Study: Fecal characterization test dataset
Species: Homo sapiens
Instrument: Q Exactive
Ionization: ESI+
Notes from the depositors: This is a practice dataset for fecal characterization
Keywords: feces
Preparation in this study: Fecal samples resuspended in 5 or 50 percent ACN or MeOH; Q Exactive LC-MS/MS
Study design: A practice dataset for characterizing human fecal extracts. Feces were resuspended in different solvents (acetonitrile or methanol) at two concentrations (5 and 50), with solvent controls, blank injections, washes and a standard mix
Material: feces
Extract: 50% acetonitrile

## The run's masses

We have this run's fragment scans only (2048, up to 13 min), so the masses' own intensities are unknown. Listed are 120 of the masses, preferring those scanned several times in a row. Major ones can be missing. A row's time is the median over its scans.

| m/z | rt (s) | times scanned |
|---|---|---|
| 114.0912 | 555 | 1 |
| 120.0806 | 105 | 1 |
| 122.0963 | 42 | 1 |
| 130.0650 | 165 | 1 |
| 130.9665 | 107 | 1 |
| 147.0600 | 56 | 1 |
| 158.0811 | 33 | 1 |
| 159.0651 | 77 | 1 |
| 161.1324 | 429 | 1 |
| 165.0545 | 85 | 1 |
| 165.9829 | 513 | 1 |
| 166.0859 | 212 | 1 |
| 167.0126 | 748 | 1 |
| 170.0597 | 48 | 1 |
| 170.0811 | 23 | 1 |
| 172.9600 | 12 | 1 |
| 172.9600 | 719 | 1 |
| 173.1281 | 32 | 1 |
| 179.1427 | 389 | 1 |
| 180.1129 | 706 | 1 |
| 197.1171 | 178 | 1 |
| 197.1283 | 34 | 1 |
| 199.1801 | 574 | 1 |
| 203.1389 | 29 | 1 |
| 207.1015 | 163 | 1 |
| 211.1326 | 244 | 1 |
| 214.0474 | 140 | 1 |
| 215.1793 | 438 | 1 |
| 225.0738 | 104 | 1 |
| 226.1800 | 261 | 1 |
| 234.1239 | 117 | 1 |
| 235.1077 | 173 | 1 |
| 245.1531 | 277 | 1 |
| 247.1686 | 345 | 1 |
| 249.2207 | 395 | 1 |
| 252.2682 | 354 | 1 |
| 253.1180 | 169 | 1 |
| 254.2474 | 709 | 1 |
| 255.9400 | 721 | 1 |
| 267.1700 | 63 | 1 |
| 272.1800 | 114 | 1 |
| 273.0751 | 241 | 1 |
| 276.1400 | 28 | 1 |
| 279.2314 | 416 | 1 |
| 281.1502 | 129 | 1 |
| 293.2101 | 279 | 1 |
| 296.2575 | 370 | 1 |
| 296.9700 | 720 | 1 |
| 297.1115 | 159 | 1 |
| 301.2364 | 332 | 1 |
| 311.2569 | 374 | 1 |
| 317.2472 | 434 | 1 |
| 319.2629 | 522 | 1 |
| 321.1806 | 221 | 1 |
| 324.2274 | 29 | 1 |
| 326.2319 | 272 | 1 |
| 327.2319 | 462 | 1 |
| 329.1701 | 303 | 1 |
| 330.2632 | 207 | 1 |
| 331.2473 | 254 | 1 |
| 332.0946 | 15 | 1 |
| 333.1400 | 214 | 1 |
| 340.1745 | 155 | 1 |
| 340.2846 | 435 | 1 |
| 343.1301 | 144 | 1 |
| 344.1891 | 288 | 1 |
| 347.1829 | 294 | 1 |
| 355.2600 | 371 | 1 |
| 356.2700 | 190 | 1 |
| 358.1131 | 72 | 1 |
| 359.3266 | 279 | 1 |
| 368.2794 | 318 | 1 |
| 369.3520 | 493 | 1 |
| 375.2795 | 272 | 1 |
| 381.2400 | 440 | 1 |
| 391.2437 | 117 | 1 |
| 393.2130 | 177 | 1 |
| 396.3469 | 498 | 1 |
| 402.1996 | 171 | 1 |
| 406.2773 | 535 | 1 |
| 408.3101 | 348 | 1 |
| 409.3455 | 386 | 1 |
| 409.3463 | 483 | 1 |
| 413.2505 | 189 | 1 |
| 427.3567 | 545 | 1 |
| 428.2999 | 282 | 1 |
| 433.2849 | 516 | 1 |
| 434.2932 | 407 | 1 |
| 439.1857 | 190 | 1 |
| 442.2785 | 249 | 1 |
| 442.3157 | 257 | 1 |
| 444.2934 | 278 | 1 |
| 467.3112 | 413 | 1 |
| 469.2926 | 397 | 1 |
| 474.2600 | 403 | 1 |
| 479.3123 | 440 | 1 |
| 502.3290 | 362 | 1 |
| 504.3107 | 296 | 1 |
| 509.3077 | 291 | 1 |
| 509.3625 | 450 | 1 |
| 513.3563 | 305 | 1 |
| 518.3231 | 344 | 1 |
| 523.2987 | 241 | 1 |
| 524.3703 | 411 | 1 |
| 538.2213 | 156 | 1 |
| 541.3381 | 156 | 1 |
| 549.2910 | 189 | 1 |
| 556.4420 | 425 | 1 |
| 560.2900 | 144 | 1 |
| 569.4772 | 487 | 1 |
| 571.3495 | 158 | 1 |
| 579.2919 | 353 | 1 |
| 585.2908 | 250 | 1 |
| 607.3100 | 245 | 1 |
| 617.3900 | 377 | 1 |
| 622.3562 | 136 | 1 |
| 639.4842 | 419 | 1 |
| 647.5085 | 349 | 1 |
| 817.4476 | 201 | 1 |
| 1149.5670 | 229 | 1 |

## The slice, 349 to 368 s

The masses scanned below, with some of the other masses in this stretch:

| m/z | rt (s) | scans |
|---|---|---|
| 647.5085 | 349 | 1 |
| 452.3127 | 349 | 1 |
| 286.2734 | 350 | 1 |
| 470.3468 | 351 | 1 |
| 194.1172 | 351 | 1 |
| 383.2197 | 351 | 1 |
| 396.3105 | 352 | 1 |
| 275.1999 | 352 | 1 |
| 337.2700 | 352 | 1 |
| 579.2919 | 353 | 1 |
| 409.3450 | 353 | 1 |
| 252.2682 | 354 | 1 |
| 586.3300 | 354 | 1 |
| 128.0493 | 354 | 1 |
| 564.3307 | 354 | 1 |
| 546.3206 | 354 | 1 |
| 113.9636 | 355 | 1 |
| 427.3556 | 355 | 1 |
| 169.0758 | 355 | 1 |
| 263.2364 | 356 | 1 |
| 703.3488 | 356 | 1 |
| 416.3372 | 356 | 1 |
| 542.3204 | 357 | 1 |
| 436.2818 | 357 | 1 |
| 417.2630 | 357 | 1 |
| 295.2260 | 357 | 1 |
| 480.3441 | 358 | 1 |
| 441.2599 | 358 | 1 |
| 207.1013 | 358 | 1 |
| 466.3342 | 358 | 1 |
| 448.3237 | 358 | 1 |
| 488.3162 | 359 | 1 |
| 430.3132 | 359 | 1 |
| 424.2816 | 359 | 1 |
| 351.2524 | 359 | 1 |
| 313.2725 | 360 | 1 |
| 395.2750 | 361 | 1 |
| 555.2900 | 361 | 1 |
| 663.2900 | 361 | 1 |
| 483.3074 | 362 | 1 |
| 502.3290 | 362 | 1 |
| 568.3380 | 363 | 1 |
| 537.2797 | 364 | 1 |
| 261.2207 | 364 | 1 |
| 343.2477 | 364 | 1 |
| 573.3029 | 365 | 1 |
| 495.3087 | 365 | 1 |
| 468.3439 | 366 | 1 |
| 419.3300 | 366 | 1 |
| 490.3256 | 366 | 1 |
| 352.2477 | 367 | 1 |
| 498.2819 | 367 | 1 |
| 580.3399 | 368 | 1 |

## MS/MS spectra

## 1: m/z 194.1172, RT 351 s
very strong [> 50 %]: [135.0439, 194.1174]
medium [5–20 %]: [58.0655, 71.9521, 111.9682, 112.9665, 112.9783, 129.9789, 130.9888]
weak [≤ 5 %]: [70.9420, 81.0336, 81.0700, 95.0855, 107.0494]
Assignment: Likely formula C11H16NO2 ([M]+, ion C11H16NO2+).
Annotated peaks:
m/z 58.0655 C3H8N+
m/z 81.0336 C5H5O+
m/z 81.0700 C6H9+
m/z 95.0855 C7H11+
m/z 107.0494 C7H7O+
m/z 135.0439 C8H7O2+
m/z 194.1174 C11H16NO2+ precursor
Ranked candidates for C11H16NO2 [M]+:
(4-carboxyphenyl)methyl-trimethylazanium, C[N+](C)(C)Cc1ccc(C(=O)O)cc1, p=0.48
(3-carboxyphenyl)methyl-trimethylazanium, C[N+](C)(C)Cc1cccc(C(=O)O)c1, p=0.03
something else, p=0.49

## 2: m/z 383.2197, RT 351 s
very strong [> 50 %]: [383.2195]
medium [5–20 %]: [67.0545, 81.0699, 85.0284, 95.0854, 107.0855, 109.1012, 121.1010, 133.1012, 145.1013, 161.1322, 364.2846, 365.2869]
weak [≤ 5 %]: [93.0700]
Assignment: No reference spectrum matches. No formula scored well. Low-mass fragments fit 161.1322 C12H17+, 145.1013 C11H13+, 133.1012 C10H13+, 121.1010 C9H13+, 109.1012 C8H13+, 107.0855 C8H11+, 95.0854 C7H11+, 93.0700 C7H9+, 85.0284 C4H5O2+, 81.0699 C6H9+, 67.0545 C5H7+.

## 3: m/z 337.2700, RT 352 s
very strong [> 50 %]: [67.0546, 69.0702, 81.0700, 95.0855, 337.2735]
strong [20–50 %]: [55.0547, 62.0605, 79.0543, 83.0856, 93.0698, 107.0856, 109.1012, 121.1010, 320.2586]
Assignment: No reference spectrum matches. No formula scored well. Low-mass fragments fit 121.1010 C9H13+, 109.1012 C8H13+, 107.0856 C8H11+, 95.0855 C7H11+, 93.0698 C7H9+, 83.0856 C6H11+, 81.0700 C6H9+, 79.0543 C6H7+, 69.0702 C5H9+, 67.0546 C5H7+, 62.0605 C2H8NO+, 55.0547 C4H7+.

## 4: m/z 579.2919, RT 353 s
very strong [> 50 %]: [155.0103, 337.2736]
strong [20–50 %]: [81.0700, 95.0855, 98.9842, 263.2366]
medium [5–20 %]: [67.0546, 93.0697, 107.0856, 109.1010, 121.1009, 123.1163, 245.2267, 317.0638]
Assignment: Ion formula probably C27H48O11P+. Likely class: Glycerophospholipids.
Annotated peaks:
m/z 67.0546 C5H7+
m/z 81.0700 C6H9+
m/z 93.0697 C7H9+
m/z 95.0855 C7H11+
m/z 98.9842 H4O4P+
m/z 107.0856 C8H11+
m/z 109.1010 C8H13+
m/z 121.1009 C9H13+
m/z 123.1163 C9H15+
m/z 155.0103 C3H8O5P+
m/z 245.2267 C18H29+
m/z 263.2366 C18H31O+
m/z 317.0638 C9H18O10P+
m/z 337.2736 C21H37O3+

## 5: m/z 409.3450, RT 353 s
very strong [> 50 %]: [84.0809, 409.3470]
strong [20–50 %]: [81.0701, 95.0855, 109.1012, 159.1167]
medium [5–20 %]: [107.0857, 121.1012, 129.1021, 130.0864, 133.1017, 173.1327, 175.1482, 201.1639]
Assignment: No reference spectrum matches. No formula scored well. Low-mass fragments fit 173.1327 C13H17+, 159.1167 C12H15+, 133.1017 C10H13+, 130.0864 C6H12NO2+, 129.1021 C6H13N2O+, 121.1012 C9H13+, 109.1012 C8H13+, 107.0857 C8H11+, 95.0855 C7H11+, 84.0809 C5H10N+, 81.0701 C6H9+. Possible markers: 84.0809 (lysine or pipecolate immonium).

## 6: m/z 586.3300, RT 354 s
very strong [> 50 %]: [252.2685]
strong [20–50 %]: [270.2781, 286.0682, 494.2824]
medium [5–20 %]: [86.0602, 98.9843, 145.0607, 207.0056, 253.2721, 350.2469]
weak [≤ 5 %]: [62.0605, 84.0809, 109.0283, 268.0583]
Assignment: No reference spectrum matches. No formula scored well. Low-mass fragments fit 145.0607 C5H9N2O3+, 86.0602 C4H8NO+.

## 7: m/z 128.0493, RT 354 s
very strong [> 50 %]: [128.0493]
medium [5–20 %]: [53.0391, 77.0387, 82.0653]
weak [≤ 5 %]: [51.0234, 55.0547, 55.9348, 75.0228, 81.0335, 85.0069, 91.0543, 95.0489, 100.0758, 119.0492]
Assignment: Ion formula probably C9H6N+.

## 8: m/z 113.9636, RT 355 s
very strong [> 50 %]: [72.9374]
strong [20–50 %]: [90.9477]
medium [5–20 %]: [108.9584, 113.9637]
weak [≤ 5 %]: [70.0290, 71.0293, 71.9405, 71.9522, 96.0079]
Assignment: Probably not a sample metabolite as such: iron adduct ion, FeC2H4NO+.

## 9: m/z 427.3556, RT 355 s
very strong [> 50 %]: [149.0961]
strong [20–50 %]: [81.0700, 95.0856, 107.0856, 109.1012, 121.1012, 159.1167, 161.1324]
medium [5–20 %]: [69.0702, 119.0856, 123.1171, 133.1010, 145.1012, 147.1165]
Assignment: Ion formula C29H47O2+; adduct and structure open. Likely class: Steroids and steroid derivatives.
Annotated peaks:
m/z 69.0702 C5H9+
m/z 81.0700 C6H9+
m/z 95.0856 C7H11+
m/z 107.0856 C8H11+
m/z 109.1012 C8H13+
m/z 119.0856 C9H11+
m/z 121.1012 C9H13+
m/z 123.1171 C9H15+
m/z 133.1010 C10H13+
m/z 145.1012 C11H13+
m/z 147.1165 C11H15+
m/z 149.0961 C10H13O+
m/z 159.1167 C12H15+
m/z 161.1324 C12H17+

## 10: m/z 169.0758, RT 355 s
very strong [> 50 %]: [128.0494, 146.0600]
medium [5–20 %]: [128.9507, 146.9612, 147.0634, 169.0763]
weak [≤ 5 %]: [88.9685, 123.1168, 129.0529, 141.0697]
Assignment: Probably not a sample metabolite as such: calcium adduct ion, CaC5H13N4+.

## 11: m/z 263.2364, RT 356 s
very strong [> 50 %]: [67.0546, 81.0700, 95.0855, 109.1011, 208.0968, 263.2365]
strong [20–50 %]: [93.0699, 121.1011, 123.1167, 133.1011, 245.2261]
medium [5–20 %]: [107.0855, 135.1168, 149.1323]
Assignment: Ion formula C18H31O+; adduct and structure open.
Annotated peaks:
m/z 67.0546 C5H7+
m/z 81.0700 C6H9+
m/z 93.0699 C7H9+
m/z 95.0855 C7H11+
m/z 107.0855 C8H11+
m/z 109.1011 C8H13+
m/z 121.1011 C9H13+
m/z 123.1167 C9H15+
m/z 133.1011 C10H13+
m/z 135.1168 C10H15+
m/z 149.1323 C11H17+
m/z 245.2261 C18H29+
m/z 263.2365 C18H31O+ precursor

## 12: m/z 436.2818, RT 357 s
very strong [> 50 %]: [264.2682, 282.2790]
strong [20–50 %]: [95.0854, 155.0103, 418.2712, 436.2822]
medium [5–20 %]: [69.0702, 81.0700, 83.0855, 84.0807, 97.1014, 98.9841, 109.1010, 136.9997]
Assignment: A weak lead: LPE O-16:2, C21H42NO6P, [M+H]+.
Annotated peaks:
m/z 69.0702 C5H9+
m/z 81.0700 C6H9+
m/z 83.0855 C6H11+
m/z 84.0807 C5H10N+
m/z 95.0854 C7H11+
m/z 97.1014 C7H13+
m/z 98.9841 H4O4P+
m/z 109.1010 C8H13+
m/z 136.9997 C3H6O4P+
m/z 155.0103 C3H8O5P+
m/z 264.2682 C18H34N+
m/z 282.2790 C18H36NO+
m/z 418.2712 C21H41NO5P+
m/z 436.2822 C21H43NO6P+ precursor

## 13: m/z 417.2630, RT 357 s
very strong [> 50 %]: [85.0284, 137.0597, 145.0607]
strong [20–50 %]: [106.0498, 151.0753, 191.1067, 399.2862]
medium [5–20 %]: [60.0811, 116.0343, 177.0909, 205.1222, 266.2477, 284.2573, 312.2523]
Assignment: Ion formula C25H37O5+; adduct and structure open. This scan alone may not settle the call.
Annotated peaks:
m/z 85.0284 C4H5O2+
m/z 137.0597 C8H9O2+
m/z 151.0753 C9H11O2+
m/z 177.0909 C11H13O2+
m/z 191.1067 C12H15O2+
m/z 205.1222 C13H17O2+

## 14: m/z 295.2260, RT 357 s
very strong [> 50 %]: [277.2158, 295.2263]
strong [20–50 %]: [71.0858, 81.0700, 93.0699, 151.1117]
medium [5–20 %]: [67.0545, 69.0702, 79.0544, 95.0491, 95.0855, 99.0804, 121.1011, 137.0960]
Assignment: FA 18:3;O, C18H30O3, [M+H]+ (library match). The places of the oxygens and of any double bond are not determined. (fatty acid).
Annotated peaks:
m/z 67.0545 C5H7+
m/z 69.0702 C5H9+
m/z 71.0858 C5H11+
m/z 79.0544 C6H7+
m/z 81.0700 C6H9+
m/z 93.0699 C7H9+
m/z 95.0491 C6H7O+
m/z 95.0855 C7H11+
m/z 99.0804 C6H11O+
m/z 121.1011 C9H13+
m/z 137.0960 C9H13O+
m/z 151.1117 C10H15O+
m/z 277.2158 C18H29O2+
m/z 295.2263 C18H31O3+ precursor

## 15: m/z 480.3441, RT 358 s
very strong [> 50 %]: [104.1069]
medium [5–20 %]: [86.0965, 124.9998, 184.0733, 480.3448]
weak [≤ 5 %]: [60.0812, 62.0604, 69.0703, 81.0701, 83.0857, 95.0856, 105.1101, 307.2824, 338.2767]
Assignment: Ion formula C24H51NO6P+; adduct and structure open. Likely class: Glycerophospholipids.
Annotated peaks:
m/z 60.0812 C3H10N+
m/z 86.0965 C5H12N+
m/z 104.1069 C5H14NO+
m/z 124.9998 C2H6O4P+
m/z 184.0733 C5H15NO4P+
m/z 480.3448 C24H51NO6P+ precursor

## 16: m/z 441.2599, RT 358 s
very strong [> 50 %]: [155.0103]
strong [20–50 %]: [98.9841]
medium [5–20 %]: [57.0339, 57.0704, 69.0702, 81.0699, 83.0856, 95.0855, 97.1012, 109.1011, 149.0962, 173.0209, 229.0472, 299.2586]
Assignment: A weak lead: LPG O-14:1, C20H41O8P, [M+H]+.
Annotated peaks:
m/z 57.0339 C3H5O+
m/z 57.0704 C4H9+
m/z 69.0702 C5H9+
m/z 81.0699 C6H9+
m/z 83.0856 C6H11+
m/z 95.0855 C7H11+
m/z 97.1012 C7H13+
m/z 98.9841 H4O4P+
m/z 109.1011 C8H13+
m/z 149.0962 C10H13O+
m/z 155.0103 C3H8O5P+
m/z 173.0209 C3H10O6P+
m/z 229.0472 C6H14O7P+
m/z 299.2586 C18H35O3+

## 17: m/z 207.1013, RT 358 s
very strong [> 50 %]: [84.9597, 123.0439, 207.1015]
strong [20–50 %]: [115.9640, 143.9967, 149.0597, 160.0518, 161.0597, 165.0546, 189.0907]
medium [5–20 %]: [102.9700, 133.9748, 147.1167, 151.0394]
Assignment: Ion formula C12H15O3+; adduct and structure open.
Annotated peaks:
m/z 123.0439 C7H7O2+
m/z 149.0597 C9H9O2+
m/z 151.0394 C8H7O3+
m/z 160.0518 C10H8O2+•
m/z 161.0597 C10H9O2+
m/z 165.0546 C9H9O3+
m/z 189.0907 C12H13O2+
m/z 207.1015 C12H15O3+ precursor

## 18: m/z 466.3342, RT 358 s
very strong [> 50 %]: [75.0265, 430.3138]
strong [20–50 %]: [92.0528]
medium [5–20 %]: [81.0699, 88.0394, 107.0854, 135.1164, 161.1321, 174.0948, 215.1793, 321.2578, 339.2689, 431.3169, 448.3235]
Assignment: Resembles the [M+H]+ spectrum of Met-HDCA (CSCCC(NC(=O)CCC(C)C1CCC2C3CC(O)C4CC(O)CCC4(C)C3CCC12C)C(=O)O, m/z 524.3404); the precursor differs by -C2H2O2. Ion C27H48NO3S+, neutral C27H47NO3S. The link is tentative.
Annotated peaks:
m/z 75.0265 C3H7S+
m/z 81.0699 C6H9+
m/z 92.0528 C3H10NS+
m/z 107.0854 C8H11+
m/z 135.1164 C10H15+
m/z 161.1321 C12H17+
m/z 174.0948 C8H16NOS+
m/z 215.1793 C16H23+
m/z 321.2578 C24H33+
m/z 339.2689 C24H35O+
m/z 430.3138 C27H44NOS+
m/z 448.3235 C27H46NO2S+

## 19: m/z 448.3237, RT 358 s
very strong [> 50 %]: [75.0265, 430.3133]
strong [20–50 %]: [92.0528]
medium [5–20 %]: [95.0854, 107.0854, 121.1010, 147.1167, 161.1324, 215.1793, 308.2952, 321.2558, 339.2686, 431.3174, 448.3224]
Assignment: Elutes with scan 18, and the two masses fit one molecule, C27H47NO3S, as [M+H]+ there and [M+H-H2O]+ here. The ion is then C27H46NO2S+.
Annotated peaks:
m/z 75.0265 C3H7S+
m/z 92.0528 C3H10NS+
m/z 95.0854 C7H11+
m/z 107.0854 C8H11+
m/z 121.1010 C9H13+
m/z 147.1167 C11H15+
m/z 161.1324 C12H17+
m/z 215.1793 C16H23+
m/z 339.2686 C24H35O+
m/z 430.3133 C27H44NOS+
m/z 448.3224 C27H46NO2S+ precursor

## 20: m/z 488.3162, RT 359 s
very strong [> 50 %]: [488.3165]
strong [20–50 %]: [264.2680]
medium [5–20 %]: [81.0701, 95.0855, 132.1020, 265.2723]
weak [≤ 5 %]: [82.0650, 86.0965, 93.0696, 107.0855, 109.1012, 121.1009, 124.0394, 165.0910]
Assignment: Appears at about the same time as scan 18, and together they fit one molecule, C27H47NO3S, as [M+H]+ there and [M+Na]+ here. [M+Na]+ of C27H47NO3S; a weak lead is CSCCNC(=O)CCC(C)C1CCC2C3CCC4CC(O)CCC4(C)C3CC(O)C12C or something close to it. Likely class: Steroids and steroid derivatives. This ion alone may not settle the call.
Annotated peaks:
m/z 81.0701 C6H9+
m/z 82.0650 C5H8N+
m/z 86.0965 C5H12N+
m/z 93.0696 C7H9+
m/z 95.0855 C7H11+
m/z 107.0855 C8H11+
m/z 109.1012 C8H13+
m/z 121.1009 C9H13+
m/z 124.0394 C6H6NO2+
m/z 132.1020 C6H14NO2+
m/z 165.0910 C10H13O2+
m/z 264.2680 C18H34N+
m/z 488.3165 C27H47NNaO3S+ precursor

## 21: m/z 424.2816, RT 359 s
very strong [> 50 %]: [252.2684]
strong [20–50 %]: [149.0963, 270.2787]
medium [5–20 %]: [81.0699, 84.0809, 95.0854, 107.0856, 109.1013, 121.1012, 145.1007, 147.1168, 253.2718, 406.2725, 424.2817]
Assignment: A weak lead: LPE O-15:1, C20H42NO6P, [M+H]+. This scan alone may not settle the call.
Annotated peaks:
m/z 81.0699 C6H9+
m/z 84.0809 C5H10N+
m/z 95.0854 C7H11+
m/z 107.0856 C8H11+
m/z 109.1013 C8H13+
m/z 121.1012 C9H13+
m/z 145.1007 C11H13+
m/z 147.1168 C11H15+
m/z 149.0963 C10H13O+
m/z 252.2684 C17H34N+
m/z 270.2787 C17H36NO+
m/z 406.2725 C20H41NO5P+
m/z 424.2817 C20H43NO6P+ precursor

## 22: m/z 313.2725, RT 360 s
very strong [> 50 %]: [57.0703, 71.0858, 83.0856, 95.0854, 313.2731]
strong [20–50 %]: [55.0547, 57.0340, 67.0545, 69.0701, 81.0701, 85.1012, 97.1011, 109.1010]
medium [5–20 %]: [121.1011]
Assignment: Ion formula C19H37O3+; adduct and structure open. Likely class: Glycerolipids.
Annotated peaks:
m/z 55.0547 C4H7+
m/z 57.0340 C3H5O+
m/z 57.0703 C4H9+
m/z 67.0545 C5H7+
m/z 69.0701 C5H9+
m/z 71.0858 C5H11+
m/z 81.0701 C6H9+
m/z 83.0856 C6H11+
m/z 85.1012 C6H13+
m/z 95.0854 C7H11+
m/z 97.1011 C7H13+
m/z 109.1010 C8H13+
m/z 121.1011 C9H13+
m/z 313.2731 C19H37O3+ precursor

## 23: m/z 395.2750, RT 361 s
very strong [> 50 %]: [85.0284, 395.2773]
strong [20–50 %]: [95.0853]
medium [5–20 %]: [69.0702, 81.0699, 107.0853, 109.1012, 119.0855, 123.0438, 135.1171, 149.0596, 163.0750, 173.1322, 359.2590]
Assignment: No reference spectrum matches. Tentative formulas, best first: C18H39N2O7+, score 0.37. Low-mass fragments fit 173.1322 C13H17+, 135.1171 C10H15+, 123.0438 C7H7O2+, 119.0855 C9H11+, 109.1012 C8H13+, 107.0853 C8H11+, 95.0853 C7H11+, 85.0284 C4H5O2+, 81.0699 C6H9+, 69.0702 C5H9+.

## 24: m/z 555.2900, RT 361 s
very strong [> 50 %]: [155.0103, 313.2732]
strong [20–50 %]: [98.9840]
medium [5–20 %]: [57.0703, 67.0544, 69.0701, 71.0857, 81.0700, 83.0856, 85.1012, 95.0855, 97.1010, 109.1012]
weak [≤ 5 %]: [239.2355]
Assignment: Likely the lipid LPI 16:0 (C25H49O12P, [M+H-H2O]+).
Annotated peaks:
m/z 57.0703 C4H9+
m/z 67.0544 C5H7+
m/z 69.0701 C5H9+
m/z 71.0857 C5H11+
m/z 81.0700 C6H9+
m/z 83.0856 C6H11+
m/z 85.1012 C6H13+
m/z 95.0855 C7H11+
m/z 97.1010 C7H13+
m/z 98.9840 H4O4P+
m/z 109.1012 C8H13+
m/z 155.0103 C3H8O5P+
m/z 313.2732 C19H37O3+

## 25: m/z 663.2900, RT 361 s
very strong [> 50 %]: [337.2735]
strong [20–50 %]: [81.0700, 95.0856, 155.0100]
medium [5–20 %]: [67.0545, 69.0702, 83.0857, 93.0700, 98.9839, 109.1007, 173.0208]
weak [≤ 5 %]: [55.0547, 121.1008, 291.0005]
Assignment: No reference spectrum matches. No formula scored well. Low-mass fragments fit 109.1007 C8H13+, 95.0856 C7H11+, 93.0700 C7H9+, 83.0857 C6H11+, 81.0700 C6H9+, 69.0702 C5H9+, 67.0545 C5H7+.

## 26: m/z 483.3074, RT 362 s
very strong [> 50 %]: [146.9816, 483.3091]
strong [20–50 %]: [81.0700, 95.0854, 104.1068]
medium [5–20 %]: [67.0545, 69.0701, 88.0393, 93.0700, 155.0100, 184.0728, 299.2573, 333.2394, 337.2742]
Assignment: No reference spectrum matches. No formula scored well. Low-mass fragments fit 104.1068 C5H14NO+, 95.0854 C7H11+, 93.0700 C7H9+, 88.0393 C3H6NO2+, 81.0700 C6H9+, 69.0701 C5H9+, 67.0545 C5H7+. Possible markers: 104.1068 (choline).

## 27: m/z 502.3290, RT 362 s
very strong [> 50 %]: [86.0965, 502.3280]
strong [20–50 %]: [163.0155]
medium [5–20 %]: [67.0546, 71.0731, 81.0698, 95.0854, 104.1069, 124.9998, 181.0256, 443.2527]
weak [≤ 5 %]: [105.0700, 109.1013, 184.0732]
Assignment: Likely formula C26H48NO6P ([M+H]+, ion C26H49NO6P+). Likely class: Glycerophospholipids.
Annotated peaks:
m/z 67.0546 C5H7+
m/z 81.0698 C6H9+
m/z 86.0965 C5H12N+
m/z 95.0854 C7H11+
m/z 104.1069 C5H14NO+
m/z 124.9998 C2H6O4P+
m/z 163.0155 C5H8O4P+
m/z 181.0256 C5H10O5P+
m/z 184.0732 C5H15NO4P+
m/z 502.3280 C26H49NO6P+ precursor

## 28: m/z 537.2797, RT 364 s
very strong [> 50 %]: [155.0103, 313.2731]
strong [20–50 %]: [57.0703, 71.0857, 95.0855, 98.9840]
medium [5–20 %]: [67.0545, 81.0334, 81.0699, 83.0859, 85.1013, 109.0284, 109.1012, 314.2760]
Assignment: Comes out with scan 24, and the two masses fit one molecule, C25H49O12P, as [M+H-H2O]+ there and [M+H-2H2O]+ here. So this ion is probably C25H46O10P+.
Annotated peaks:
m/z 57.0703 C4H9+
m/z 67.0545 C5H7+
m/z 71.0857 C5H11+
m/z 81.0334 C5H5O+
m/z 81.0699 C6H9+
m/z 83.0859 C6H11+
m/z 85.1013 C6H13+
m/z 95.0855 C7H11+
m/z 98.9840 H4O4P+
m/z 109.0284 C6H5O2+
m/z 109.1012 C8H13+
m/z 155.0103 C3H8O5P+
m/z 313.2731 C19H37O3+

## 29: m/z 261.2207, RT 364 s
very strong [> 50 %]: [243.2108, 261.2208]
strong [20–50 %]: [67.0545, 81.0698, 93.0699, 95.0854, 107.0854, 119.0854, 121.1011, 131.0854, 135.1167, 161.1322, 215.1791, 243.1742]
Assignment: A weak lead: FA 18:3, C18H30O2, [M+H-H2O]+.
Annotated peaks:
m/z 67.0545 C5H7+
m/z 81.0698 C6H9+
m/z 93.0699 C7H9+
m/z 95.0854 C7H11+
m/z 107.0854 C8H11+
m/z 119.0854 C9H11+
m/z 121.1011 C9H13+
m/z 131.0854 C10H11+
m/z 135.1167 C10H15+
m/z 161.1322 C12H17+
m/z 215.1791 C16H23+
m/z 243.2108 C18H27+
m/z 261.2208 C18H29O+ precursor

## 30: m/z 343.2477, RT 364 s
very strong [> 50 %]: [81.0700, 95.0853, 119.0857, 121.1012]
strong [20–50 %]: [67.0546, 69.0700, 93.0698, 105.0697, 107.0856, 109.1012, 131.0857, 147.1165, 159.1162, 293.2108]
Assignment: Ion formula probably C19H35O5+.
Annotated peaks:
m/z 67.0546 C5H7+
m/z 69.0700 C5H9+
m/z 81.0700 C6H9+
m/z 93.0698 C7H9+
m/z 95.0853 C7H11+
m/z 105.0697 C8H9+
m/z 107.0856 C8H11+
m/z 109.1012 C8H13+
m/z 119.0857 C9H11+
m/z 121.1012 C9H13+
m/z 131.0857 C10H11+
m/z 147.1165 C11H15+
m/z 159.1162 C12H15+
m/z 293.2108 C18H29O3+

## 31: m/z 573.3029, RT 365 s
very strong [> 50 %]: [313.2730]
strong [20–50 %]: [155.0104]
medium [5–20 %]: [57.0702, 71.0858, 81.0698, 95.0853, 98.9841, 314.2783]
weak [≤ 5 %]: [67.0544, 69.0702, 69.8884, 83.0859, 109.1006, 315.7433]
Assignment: Likely the lipid LPI 16:0 (C25H49O12P, [M+H]+).
Annotated peaks:
m/z 57.0702 C4H9+
m/z 67.0544 C5H7+
m/z 71.0858 C5H11+
m/z 81.0698 C6H9+
m/z 83.0859 C6H11+
m/z 95.0853 C7H11+
m/z 98.9841 H4O4P+
m/z 155.0104 C3H8O5P+
m/z 313.2730 C19H37O3+

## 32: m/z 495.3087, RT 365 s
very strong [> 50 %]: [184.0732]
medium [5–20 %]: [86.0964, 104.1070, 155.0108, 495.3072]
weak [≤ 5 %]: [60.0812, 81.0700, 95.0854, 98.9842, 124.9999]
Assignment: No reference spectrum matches. No formula scored well. Low-mass fragments fit 104.1070 C5H14NO+, 86.0964 C5H12N+.

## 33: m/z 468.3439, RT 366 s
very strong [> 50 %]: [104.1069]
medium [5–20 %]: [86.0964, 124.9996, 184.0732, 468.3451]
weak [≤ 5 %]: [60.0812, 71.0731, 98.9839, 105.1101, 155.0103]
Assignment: Likely the lipid LPC O-15:0 (C23H50NO6P, [M+H]+).
Annotated peaks:
m/z 86.0964 C5H12N+
m/z 104.1069 C5H14NO+
m/z 124.9996 C2H6O4P+
m/z 184.0732 C5H15NO4P+
m/z 468.3451 C23H51NO6P+ precursor

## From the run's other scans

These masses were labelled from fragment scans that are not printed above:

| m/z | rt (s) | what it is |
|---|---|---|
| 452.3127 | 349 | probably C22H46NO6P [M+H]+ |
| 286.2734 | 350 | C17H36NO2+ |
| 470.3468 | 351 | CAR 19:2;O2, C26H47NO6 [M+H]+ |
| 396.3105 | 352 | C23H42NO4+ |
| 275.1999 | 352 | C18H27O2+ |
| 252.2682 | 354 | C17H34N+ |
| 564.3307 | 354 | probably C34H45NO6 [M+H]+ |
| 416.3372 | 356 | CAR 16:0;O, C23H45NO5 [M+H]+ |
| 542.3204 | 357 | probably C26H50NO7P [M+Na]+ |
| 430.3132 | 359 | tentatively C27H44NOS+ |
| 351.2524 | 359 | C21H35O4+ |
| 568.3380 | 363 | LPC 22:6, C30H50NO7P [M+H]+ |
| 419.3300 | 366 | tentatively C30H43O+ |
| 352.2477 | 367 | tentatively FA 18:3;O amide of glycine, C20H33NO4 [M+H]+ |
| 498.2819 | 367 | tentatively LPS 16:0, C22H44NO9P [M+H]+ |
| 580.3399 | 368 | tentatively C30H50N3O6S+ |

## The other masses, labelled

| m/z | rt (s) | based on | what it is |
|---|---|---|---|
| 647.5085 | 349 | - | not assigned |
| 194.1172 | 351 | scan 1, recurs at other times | probably C11H16NO2 [M]+ (perhaps background, or a peak's tail) |
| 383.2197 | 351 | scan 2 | not assigned |
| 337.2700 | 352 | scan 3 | not assigned |
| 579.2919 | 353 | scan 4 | tentatively C27H48O11P+ |
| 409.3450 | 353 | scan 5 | not assigned |
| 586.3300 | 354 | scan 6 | not assigned |
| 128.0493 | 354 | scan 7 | tentatively C9H6N+ |
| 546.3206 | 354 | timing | probably [M+H-H2O]+ of the molecule that gives 564.3307 (C34H45NO6) |
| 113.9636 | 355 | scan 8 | probably an iron adduct ion |
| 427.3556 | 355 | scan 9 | C29H47O2+ |
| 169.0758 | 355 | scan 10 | probably a calcium adduct ion |
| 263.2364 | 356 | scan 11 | C18H31O+ |
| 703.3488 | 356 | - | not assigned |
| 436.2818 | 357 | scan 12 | tentatively LPE O-16:2, C21H42NO6P [M+H]+ |
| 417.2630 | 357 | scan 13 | probably C25H37O5+ |
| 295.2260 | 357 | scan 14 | putatively FA 18:3;O, C18H30O3 [M+H]+ |
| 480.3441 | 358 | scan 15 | C24H51NO6P+ |
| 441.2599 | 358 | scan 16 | tentatively LPG O-14:1, C20H41O8P [M+H]+ |
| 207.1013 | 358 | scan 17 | C12H15O3+ |
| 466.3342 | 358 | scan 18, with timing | probably [M+H]+ of the molecule that gives 488.3162 (C27H47NO3S) |
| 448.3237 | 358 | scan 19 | C27H46NO2S+ |
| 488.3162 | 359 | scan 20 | tentatively CSCCNC(=O)CCC(C)C1CCC2C3CCC4CC(O)CCC4(C)C3CC(O)C12C or an isomer, C27H47NO3S [M+Na]+ |
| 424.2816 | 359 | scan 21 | tentatively LPE O-15:1, C20H42NO6P [M+H]+ |
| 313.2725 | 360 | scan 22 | C19H37O3+ |
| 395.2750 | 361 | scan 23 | not assigned |
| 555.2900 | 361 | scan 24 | likely LPI 16:0, C25H49O12P [M+H-H2O]+ |
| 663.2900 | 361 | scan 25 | not assigned |
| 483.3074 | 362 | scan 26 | not assigned |
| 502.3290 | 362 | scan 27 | probably C26H48NO6P [M+H]+ |
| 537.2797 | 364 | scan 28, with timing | probably [M+H-2H2O]+ of the molecule that gives 573.3029 (likely LPI 16:0) |
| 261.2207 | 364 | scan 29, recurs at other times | tentatively FA 18:3, C18H30O2 [M+H-H2O]+ (perhaps background, or a peak's tail) |
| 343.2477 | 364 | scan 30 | tentatively C19H35O5+ |
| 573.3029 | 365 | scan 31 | likely LPI 16:0, C25H49O12P [M+H]+ |
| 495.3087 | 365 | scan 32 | not assigned |
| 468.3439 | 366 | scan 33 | likely LPC O-15:0, C23H50NO6P [M+H]+ |
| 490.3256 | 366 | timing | probably [M+Na]+ of the molecule that gives 468.3439 (likely LPC O-15:0) |

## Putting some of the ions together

- At 354 s, 2 masses probably come from one molecule, C34H45NO6: 564.3307 [M+H]+ and 546.3206 [M+H-H2O]+.
- At 359 s, 2 masses probably come from one molecule, tentatively CSCCNC(=O)CCC(C)C1CCC2C3CCC4CC(O)CCC4(C)C3CC(O)C12C or an isomer (C27H47NO3S): 488.3162 [M+Na]+ and 466.3342 [M+H]+.
- At 365 s, 2 masses probably come from one molecule, likely LPI 16:0 (C25H49O12P): 573.3029 [M+H]+ and 537.2797 [M+H-2H2O]+.
- At 366 s, 2 masses probably come from one molecule, likely LPC O-15:0 (C23H50NO6P): 468.3439 [M+H]+ and 490.3256 [M+Na]+.